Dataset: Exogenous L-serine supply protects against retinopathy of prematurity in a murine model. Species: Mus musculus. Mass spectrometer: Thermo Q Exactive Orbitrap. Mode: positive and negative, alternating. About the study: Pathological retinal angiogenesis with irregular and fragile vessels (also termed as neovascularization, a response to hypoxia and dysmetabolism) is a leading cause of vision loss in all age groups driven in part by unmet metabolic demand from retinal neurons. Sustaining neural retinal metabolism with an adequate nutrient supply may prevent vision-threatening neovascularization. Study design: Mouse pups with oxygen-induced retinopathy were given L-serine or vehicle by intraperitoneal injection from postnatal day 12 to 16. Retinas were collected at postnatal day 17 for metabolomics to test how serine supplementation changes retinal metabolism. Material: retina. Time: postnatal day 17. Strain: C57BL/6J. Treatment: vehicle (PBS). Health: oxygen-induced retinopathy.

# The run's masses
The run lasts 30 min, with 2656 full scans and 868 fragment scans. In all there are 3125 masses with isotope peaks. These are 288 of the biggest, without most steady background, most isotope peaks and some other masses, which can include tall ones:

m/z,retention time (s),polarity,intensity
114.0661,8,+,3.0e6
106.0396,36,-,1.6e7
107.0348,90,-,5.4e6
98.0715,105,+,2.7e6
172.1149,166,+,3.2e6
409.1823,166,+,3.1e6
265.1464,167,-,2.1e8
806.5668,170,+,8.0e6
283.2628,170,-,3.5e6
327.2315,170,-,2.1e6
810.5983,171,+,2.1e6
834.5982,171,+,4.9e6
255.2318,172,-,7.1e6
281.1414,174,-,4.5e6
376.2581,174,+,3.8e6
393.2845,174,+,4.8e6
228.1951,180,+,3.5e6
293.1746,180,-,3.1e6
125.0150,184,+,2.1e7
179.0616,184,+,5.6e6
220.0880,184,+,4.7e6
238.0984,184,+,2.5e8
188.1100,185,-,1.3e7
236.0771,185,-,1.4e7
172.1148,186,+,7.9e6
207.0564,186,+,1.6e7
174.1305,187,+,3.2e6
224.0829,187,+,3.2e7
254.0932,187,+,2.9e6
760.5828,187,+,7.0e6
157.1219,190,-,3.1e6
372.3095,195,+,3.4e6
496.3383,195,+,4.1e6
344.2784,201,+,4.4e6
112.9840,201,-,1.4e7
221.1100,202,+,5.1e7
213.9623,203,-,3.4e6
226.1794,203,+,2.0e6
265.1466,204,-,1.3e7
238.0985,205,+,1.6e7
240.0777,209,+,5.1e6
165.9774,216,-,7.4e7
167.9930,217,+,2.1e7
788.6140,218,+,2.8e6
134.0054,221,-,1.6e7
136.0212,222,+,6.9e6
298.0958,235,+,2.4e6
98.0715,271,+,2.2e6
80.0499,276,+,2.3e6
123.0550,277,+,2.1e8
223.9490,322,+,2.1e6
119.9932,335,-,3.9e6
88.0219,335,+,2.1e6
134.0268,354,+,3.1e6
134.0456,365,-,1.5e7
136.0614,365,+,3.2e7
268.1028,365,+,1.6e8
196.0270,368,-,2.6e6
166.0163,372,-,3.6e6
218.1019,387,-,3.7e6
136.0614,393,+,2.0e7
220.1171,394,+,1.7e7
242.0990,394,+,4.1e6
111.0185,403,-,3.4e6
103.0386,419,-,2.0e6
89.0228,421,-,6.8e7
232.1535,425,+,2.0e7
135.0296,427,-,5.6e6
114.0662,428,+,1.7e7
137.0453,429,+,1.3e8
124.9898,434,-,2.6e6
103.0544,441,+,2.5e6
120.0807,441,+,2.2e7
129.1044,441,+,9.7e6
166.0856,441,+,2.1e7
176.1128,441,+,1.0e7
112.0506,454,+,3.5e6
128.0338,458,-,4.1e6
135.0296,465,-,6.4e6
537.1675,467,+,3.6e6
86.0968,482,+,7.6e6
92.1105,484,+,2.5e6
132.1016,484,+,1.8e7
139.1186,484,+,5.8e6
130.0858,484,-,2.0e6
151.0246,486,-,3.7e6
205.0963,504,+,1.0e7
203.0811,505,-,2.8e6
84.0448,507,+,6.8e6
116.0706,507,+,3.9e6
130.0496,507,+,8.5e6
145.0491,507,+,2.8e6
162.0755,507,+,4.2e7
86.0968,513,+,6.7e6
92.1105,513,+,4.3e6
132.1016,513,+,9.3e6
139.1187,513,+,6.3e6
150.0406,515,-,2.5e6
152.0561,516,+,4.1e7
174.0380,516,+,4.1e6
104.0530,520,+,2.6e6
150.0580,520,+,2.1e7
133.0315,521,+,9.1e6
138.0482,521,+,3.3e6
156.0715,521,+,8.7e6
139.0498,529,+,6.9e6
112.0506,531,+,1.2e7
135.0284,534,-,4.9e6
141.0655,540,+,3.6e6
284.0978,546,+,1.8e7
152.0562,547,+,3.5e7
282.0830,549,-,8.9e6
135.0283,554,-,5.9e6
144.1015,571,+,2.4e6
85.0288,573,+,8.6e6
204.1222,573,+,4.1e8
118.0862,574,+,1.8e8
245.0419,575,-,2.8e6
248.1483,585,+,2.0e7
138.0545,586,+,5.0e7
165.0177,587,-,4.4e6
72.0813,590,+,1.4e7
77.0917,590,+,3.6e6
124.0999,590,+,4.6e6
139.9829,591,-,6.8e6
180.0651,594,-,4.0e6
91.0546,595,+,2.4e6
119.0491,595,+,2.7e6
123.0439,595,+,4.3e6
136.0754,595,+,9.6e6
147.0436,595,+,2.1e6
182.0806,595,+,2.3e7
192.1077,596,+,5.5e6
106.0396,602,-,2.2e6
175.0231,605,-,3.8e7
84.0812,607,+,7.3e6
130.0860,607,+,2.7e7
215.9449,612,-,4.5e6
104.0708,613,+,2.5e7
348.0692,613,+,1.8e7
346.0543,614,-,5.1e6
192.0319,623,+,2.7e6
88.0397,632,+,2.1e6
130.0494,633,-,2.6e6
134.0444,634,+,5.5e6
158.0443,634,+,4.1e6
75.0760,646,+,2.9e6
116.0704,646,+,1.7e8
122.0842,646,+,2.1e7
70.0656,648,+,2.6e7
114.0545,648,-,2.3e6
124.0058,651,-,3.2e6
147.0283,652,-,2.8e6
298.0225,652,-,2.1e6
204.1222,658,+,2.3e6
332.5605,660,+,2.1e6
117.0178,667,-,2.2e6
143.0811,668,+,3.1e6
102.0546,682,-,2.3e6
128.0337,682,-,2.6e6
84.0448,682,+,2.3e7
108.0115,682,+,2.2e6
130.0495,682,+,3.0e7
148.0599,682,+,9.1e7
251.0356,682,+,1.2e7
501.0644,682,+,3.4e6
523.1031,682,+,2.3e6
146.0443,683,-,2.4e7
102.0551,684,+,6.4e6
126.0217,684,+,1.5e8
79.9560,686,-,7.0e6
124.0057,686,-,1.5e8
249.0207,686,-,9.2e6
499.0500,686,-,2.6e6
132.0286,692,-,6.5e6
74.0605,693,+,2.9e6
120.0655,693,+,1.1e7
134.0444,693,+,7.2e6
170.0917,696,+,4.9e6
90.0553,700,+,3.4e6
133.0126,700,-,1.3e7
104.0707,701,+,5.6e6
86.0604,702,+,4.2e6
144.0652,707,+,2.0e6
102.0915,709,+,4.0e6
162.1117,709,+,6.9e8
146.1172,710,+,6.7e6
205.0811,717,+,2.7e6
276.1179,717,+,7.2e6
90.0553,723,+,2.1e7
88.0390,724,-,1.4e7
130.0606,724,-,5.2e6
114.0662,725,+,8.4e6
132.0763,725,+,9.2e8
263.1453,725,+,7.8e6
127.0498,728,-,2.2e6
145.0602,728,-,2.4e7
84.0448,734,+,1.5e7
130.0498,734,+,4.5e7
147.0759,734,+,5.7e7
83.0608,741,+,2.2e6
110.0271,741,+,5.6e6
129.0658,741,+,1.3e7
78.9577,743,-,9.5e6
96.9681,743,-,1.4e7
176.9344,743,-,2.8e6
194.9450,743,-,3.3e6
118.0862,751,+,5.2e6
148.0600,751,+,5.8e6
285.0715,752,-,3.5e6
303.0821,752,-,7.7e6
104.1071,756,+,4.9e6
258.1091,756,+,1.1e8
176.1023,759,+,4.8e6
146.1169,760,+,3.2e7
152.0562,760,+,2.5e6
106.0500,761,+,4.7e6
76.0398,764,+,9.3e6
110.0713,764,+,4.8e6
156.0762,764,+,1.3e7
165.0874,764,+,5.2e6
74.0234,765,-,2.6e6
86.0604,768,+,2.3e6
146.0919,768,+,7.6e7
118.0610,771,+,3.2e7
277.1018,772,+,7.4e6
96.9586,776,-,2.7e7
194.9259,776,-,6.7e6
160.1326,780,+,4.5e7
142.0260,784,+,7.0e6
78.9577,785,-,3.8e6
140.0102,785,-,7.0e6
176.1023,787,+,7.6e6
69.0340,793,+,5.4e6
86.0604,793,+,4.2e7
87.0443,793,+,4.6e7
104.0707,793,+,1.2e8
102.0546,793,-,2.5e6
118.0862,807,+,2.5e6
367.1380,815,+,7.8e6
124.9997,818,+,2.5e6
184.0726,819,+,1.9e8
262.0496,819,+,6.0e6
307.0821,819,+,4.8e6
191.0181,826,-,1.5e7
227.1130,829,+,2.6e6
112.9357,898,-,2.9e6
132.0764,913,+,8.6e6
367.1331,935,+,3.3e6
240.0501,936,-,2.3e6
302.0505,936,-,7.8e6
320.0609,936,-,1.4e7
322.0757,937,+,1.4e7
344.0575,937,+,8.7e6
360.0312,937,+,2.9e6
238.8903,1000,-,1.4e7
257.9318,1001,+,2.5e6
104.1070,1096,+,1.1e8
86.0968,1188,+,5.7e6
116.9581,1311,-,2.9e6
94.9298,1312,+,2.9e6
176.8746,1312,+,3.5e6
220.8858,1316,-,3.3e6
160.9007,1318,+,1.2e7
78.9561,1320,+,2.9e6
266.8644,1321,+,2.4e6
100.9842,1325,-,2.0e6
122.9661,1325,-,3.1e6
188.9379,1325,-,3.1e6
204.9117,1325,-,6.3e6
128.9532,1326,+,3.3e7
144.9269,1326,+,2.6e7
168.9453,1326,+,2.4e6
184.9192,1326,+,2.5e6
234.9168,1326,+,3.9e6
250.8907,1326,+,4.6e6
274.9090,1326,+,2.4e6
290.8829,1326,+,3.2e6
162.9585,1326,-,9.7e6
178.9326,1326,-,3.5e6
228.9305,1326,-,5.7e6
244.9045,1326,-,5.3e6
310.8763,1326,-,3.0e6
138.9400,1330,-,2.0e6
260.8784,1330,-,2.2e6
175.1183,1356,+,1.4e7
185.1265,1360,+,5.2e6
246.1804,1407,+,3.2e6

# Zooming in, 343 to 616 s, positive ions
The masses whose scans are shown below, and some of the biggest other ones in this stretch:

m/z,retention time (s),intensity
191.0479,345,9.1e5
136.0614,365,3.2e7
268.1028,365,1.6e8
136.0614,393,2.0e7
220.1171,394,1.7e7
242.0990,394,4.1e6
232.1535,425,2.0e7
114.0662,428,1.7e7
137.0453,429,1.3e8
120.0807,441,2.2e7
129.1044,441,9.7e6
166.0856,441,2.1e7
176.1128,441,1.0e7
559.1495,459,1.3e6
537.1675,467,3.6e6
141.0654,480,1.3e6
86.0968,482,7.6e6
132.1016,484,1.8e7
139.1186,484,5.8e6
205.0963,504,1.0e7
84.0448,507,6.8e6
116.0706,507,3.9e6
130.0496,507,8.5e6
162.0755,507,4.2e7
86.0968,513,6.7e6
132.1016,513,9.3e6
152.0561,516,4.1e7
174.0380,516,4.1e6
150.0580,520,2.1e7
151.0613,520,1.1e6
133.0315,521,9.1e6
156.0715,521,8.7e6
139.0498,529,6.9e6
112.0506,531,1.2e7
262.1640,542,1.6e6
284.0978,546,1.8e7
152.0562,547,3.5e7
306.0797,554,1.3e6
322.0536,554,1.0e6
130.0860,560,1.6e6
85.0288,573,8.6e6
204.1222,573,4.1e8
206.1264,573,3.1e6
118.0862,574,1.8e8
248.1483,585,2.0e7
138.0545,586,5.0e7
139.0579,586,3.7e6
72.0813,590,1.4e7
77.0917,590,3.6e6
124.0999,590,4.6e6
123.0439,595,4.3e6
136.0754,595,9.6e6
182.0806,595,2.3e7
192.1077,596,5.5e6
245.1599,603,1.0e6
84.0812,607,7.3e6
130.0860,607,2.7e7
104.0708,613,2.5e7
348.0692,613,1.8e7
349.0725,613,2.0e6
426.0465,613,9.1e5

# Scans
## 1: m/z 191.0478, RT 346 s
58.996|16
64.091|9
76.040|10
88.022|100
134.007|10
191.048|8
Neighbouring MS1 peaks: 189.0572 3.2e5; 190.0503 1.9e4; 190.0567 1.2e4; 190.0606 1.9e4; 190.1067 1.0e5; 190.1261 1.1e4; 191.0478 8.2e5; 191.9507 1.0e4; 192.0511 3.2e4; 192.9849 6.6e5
Ion C6H11N2O3S+, likely [M+H]+ of C6H10N2O3S; structure open. Class: Carboxylic acids and derivatives.
Chance of each structure for C6H10N2O3S [M+H]+:
2-[[(4R)-1,3-thiazolidine-4-carbonyl]amino]acetic acid, O=C(O)CNC(=O)C1CSCN1 (in silico), p=19%
other, p=81%

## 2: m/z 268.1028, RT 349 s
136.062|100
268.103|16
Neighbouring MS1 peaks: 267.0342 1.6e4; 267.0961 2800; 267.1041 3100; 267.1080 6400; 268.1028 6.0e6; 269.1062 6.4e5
Level 2: Adenosine | C10H13N5O4 | [M+H]+ | Nc1ncnc2c1ncn2C1OC(CO)C(O)C1O

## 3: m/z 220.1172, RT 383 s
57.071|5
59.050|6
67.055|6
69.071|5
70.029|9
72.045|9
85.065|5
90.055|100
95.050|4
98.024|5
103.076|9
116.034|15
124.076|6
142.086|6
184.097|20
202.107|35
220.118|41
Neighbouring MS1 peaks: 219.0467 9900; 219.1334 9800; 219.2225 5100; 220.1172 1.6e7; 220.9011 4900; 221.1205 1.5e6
pantothenic acid, C9H17NO5, [M+H]+, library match (level 2). SMILES OC(=O)CCNC(=O)C(O)C(C)(C)CO

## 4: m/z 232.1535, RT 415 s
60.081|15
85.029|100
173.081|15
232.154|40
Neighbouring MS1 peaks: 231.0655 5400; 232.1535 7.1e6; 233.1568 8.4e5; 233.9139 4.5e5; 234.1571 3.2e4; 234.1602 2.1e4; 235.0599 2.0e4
Lipid CAR 4:0 (C11H22NO4, [M]+), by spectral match.

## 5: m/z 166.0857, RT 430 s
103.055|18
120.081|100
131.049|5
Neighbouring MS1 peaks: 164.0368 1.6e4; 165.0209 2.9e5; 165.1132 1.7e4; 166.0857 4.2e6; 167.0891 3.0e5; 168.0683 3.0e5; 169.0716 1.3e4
Neutral formula C9H11NO2 ([M+H]+); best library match Phenylalanine, SMILES NC(Cc1ccccc1)C(=O)O.

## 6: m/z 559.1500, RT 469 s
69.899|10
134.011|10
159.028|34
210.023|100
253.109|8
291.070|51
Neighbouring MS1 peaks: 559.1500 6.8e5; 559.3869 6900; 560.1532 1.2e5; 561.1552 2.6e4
Tentative composition C20H24N8NaO10+. Another ion of the same compound would help confirm this.

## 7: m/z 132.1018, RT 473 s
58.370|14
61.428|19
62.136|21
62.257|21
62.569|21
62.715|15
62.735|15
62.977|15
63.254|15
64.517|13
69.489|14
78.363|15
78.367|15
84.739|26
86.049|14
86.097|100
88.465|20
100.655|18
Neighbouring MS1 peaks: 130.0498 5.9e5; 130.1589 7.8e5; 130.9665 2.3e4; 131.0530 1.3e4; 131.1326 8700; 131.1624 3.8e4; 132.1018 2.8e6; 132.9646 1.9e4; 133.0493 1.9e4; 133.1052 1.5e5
Ion C6H14NO2+, likely [M+H]+ of C6H13NO2; structure open. Some main peaks are unassigned, so the spectrum may be mixed.

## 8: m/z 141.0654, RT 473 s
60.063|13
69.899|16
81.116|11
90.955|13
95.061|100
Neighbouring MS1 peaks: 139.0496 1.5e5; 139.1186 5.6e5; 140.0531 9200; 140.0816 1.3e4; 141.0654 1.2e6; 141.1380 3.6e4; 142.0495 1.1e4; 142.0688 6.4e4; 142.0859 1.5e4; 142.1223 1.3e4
Ion C6H9N2O2+, likely [M+H]+ of C6H8N2O2; structure open.
Chance of each structure for C6H8N2O2 [M+H]+:
Methylimidazoleacetic acid, Cn1cnc(CC(=O)O)c1, p=20%
Cc1ncc(CO)[nH]c1=O (in silico), p=9%
other, p=71%

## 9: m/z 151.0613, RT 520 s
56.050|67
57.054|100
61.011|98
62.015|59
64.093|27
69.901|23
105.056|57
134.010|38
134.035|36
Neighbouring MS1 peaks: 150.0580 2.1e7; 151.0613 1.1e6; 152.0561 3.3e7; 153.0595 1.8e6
Mass differences fit NH3 to 134.035, CH2O2 to 105.056.

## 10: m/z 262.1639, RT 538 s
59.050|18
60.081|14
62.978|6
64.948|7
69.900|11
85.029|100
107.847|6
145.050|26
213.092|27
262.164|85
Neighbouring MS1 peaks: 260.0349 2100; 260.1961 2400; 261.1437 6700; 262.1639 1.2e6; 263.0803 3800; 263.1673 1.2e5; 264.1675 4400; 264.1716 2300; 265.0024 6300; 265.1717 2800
Level 3: CAR 5:0;O | C12H23NO5 | [M+H]+. Only the carbons, unsaturation and extra oxygens of the chain are known.

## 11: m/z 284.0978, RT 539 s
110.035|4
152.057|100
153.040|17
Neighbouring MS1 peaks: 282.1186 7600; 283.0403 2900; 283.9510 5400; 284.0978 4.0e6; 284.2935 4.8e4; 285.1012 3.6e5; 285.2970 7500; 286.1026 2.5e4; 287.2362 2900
Ion C10H14N5O5+, likely [M+H]+ of C10H13N5O5; structure open.
Chance of each structure for C10H13N5O5 [M+H]+:
Guanosine, Nc1nc2c(ncn2C2OC(CO)C(O)C2O)c(=O)[nH]1, p=43%
other, p=57%

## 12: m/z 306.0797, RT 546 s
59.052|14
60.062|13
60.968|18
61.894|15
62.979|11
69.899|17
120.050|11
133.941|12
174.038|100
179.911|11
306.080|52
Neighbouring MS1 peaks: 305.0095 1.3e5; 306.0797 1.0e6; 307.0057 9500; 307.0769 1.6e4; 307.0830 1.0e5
The ion is C10H13N5NaO5+. Another ion of the same compound would help confirm this.

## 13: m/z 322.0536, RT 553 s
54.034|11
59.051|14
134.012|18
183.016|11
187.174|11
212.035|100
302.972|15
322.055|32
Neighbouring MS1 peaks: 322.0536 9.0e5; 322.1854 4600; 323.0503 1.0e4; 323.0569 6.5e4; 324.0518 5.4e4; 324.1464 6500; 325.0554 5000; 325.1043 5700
Formula candidates: C14H12NO8+ 0.17.

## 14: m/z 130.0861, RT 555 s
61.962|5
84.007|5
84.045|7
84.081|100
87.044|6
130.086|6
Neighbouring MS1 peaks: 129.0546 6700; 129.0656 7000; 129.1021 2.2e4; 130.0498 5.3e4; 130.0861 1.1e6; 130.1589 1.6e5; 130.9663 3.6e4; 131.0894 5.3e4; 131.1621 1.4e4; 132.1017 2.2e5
Ion C6H12NO2+, likely [M+H]+ of C6H11NO2; structure open.
Chance of each structure for C6H11NO2 [M+H]+:
cycloleucine, NC1(C(=O)O)CCCC1, p=32%
other, p=68%

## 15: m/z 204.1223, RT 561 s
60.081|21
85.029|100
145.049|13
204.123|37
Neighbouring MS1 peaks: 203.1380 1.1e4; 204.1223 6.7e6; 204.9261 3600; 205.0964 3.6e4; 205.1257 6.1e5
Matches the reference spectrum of Acetylcarnitine. Formula C9H17NO4, ion [M+H]+, structure O=C([O-])CC(C[N+](C)(C)C)OC(C)=O.

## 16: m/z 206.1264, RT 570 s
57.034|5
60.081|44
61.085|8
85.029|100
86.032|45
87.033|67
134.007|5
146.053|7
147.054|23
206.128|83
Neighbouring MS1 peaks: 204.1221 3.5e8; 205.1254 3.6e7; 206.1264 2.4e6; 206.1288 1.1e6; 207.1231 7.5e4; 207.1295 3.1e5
Mass differences fit C3H9N to 147.054.

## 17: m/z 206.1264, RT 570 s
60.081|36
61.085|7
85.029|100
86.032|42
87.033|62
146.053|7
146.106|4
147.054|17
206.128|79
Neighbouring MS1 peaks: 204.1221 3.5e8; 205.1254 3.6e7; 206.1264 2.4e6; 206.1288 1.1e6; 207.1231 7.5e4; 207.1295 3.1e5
Mass differences fit C3H9N to 147.054.

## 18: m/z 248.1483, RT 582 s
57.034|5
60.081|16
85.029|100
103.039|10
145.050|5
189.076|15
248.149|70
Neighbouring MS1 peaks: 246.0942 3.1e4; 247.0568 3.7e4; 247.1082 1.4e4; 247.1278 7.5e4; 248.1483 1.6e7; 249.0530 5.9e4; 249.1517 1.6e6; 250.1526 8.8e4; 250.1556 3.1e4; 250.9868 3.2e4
Lipid CAR 4:0;O (C11H21NO5, [M+H]+), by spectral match. The places of the oxygens and of any double bond are not determined.

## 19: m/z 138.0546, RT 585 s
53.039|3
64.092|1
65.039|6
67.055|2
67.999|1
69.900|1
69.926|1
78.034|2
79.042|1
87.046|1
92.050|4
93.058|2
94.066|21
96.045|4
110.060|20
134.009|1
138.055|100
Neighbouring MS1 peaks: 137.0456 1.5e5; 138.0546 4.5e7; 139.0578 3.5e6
The ion is C7H8NO2+.

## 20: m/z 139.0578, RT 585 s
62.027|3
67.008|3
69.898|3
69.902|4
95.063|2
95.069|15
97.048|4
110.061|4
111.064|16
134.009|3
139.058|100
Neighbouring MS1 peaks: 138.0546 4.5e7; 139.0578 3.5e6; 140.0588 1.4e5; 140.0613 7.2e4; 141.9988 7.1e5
The ion is C7H8NO2+. The selected precursor is its M+1 isotope peak.

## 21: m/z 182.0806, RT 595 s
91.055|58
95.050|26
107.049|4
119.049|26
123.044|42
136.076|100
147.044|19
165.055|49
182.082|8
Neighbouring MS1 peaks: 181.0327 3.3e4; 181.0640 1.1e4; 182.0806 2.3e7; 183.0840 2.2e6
Level 2: Tyrosine | C9H11NO3 | [M+H]+ | NC(Cc1ccc(O)cc1)C(=O)O

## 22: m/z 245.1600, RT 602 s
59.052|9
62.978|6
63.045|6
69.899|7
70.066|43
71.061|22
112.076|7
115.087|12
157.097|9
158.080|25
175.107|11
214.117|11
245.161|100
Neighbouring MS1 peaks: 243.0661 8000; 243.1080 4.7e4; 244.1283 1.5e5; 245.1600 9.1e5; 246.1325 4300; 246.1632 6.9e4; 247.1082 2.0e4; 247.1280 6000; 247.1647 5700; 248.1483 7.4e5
Ion C10H21N4O3+, likely [M+H]+ of C10H20N4O3; structure open.
Chance of each structure for C10H20N4O3 [M+H]+:
CN=C(NC)NCCCC(NC(C)=O)C(=O)O (in silico), p=22%
other, p=78%

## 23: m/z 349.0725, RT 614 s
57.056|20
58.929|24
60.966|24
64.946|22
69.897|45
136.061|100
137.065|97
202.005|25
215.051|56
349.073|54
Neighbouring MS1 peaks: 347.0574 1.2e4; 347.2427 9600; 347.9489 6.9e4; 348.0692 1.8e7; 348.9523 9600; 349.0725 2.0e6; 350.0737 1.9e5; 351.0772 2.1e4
The ion is C10H15N5O7P+. The selected precursor is its M+1 isotope peak.

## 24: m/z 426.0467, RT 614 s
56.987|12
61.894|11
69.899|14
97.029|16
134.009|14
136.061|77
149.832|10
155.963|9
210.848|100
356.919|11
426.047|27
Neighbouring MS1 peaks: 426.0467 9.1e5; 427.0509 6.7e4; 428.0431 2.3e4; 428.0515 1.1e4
Likely inorganic or metal-containing ion.

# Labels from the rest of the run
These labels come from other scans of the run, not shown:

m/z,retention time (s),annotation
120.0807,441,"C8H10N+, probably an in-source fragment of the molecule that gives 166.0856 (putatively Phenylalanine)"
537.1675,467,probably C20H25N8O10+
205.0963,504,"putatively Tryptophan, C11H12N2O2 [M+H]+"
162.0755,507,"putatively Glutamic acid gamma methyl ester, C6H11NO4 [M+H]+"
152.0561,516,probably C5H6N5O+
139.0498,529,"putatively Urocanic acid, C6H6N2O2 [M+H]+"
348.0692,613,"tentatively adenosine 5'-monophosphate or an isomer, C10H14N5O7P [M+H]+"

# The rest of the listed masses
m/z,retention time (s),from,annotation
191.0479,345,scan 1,probably C6H10N2O3S [M+H]+
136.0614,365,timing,probably an in-source fragment of the molecule that gives 268.1028 (putatively Adenosine)
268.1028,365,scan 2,"putatively Adenosine, C10H13N5O4 [M+H]+"
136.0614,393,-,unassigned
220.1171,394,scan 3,"putatively pantothenic acid, C9H17NO5 [M+H]+"
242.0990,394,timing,probably [M+Na]+ of the molecule that gives 220.1171 (putatively pantothenic acid)
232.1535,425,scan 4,"putatively CAR 4:0, C11H22NO4 [M]+"
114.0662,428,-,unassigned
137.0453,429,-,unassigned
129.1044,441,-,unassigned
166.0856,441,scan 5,"putatively Phenylalanine, C9H11NO2 [M+H]+"
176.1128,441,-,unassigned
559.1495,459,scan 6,tentatively C20H24N8NaO10+
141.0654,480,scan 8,probably C6H8N2O2 [M+H]+
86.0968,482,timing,probably an in-source fragment of the molecule that gives 132.1016 (C6H13NO2)
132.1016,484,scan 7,probably C6H13NO2 [M+H]+ (the spectrum may be mixed)
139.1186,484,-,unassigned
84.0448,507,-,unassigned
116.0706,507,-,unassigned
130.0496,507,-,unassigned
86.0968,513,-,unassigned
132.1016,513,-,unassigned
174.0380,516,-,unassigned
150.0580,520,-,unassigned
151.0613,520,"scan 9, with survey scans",probably an isotope peak of 150.0580
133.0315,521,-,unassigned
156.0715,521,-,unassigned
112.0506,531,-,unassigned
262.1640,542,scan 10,"CAR 5:0;O, C12H23NO5 [M+H]+"
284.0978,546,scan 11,probably C10H13N5O5 [M+H]+
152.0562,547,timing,probably an in-source fragment of the molecule that gives 284.0978 (C10H13N5O5)
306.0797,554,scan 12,probably C10H13N5NaO5+
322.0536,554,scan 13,unassigned
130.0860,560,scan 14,probably C6H11NO2 [M+H]+
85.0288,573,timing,probably an in-source fragment of the molecule that gives 204.1222 (putatively Acetylcarnitine)
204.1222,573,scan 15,"putatively Acetylcarnitine, C9H17NO4 [M+H]+"
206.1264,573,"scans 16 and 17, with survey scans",probably an isotope peak of 204.1222
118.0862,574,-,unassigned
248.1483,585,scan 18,"putatively CAR 4:0;O, C11H21NO5 [M+H]+"
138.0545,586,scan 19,C7H8NO2+
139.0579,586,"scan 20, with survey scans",probably an isotope peak of 138.0545
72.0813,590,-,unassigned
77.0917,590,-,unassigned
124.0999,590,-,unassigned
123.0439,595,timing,probably an in-source fragment of the molecule that gives 182.0806 (putatively Tyrosine)
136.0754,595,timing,probably an in-source fragment of the molecule that gives 182.0806 (putatively Tyrosine)
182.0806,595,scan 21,"putatively Tyrosine, C9H11NO3 [M+H]+"
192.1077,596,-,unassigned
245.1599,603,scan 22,probably C10H20N4O3 [M+H]+
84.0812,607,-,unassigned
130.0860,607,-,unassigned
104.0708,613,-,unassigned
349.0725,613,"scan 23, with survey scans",probably an isotope peak of 348.0692
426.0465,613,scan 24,probably an inorganic or metal-containing ion

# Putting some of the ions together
- At 365 s, 2 masses probably come from one molecule, putatively Adenosine (C10H13N5O4): 268.1028 [M+H]+ and 136.0614 fragment.
- At 394 s, 2 masses probably come from one molecule, putatively pantothenic acid (C9H17NO5): 220.1171 [M+H]+ and 242.0990 [M+Na]+.
- At 441 s, 2 masses probably come from one molecule, putatively Phenylalanine (C9H11NO2): 166.0856 [M+H]+ and 120.0807 fragment.
- At 484 s, 2 masses probably come from one molecule, C6H13NO2: 132.1016 [M+H]+ and 86.0968 fragment.
- At 546 s, 2 masses probably come from one molecule, C10H13N5O5: 284.0978 [M+H]+ and 152.0562 fragment.
- At 573 s, 2 masses probably come from one molecule, putatively Acetylcarnitine (C9H17NO4): 204.1222 [M+H]+ and 85.0288 fragment.
- At 595 s, 3 masses probably come from one molecule, putatively Tyrosine (C9H11NO3): 182.0806 [M+H]+, 123.0439 fragment and 136.0754 fragment.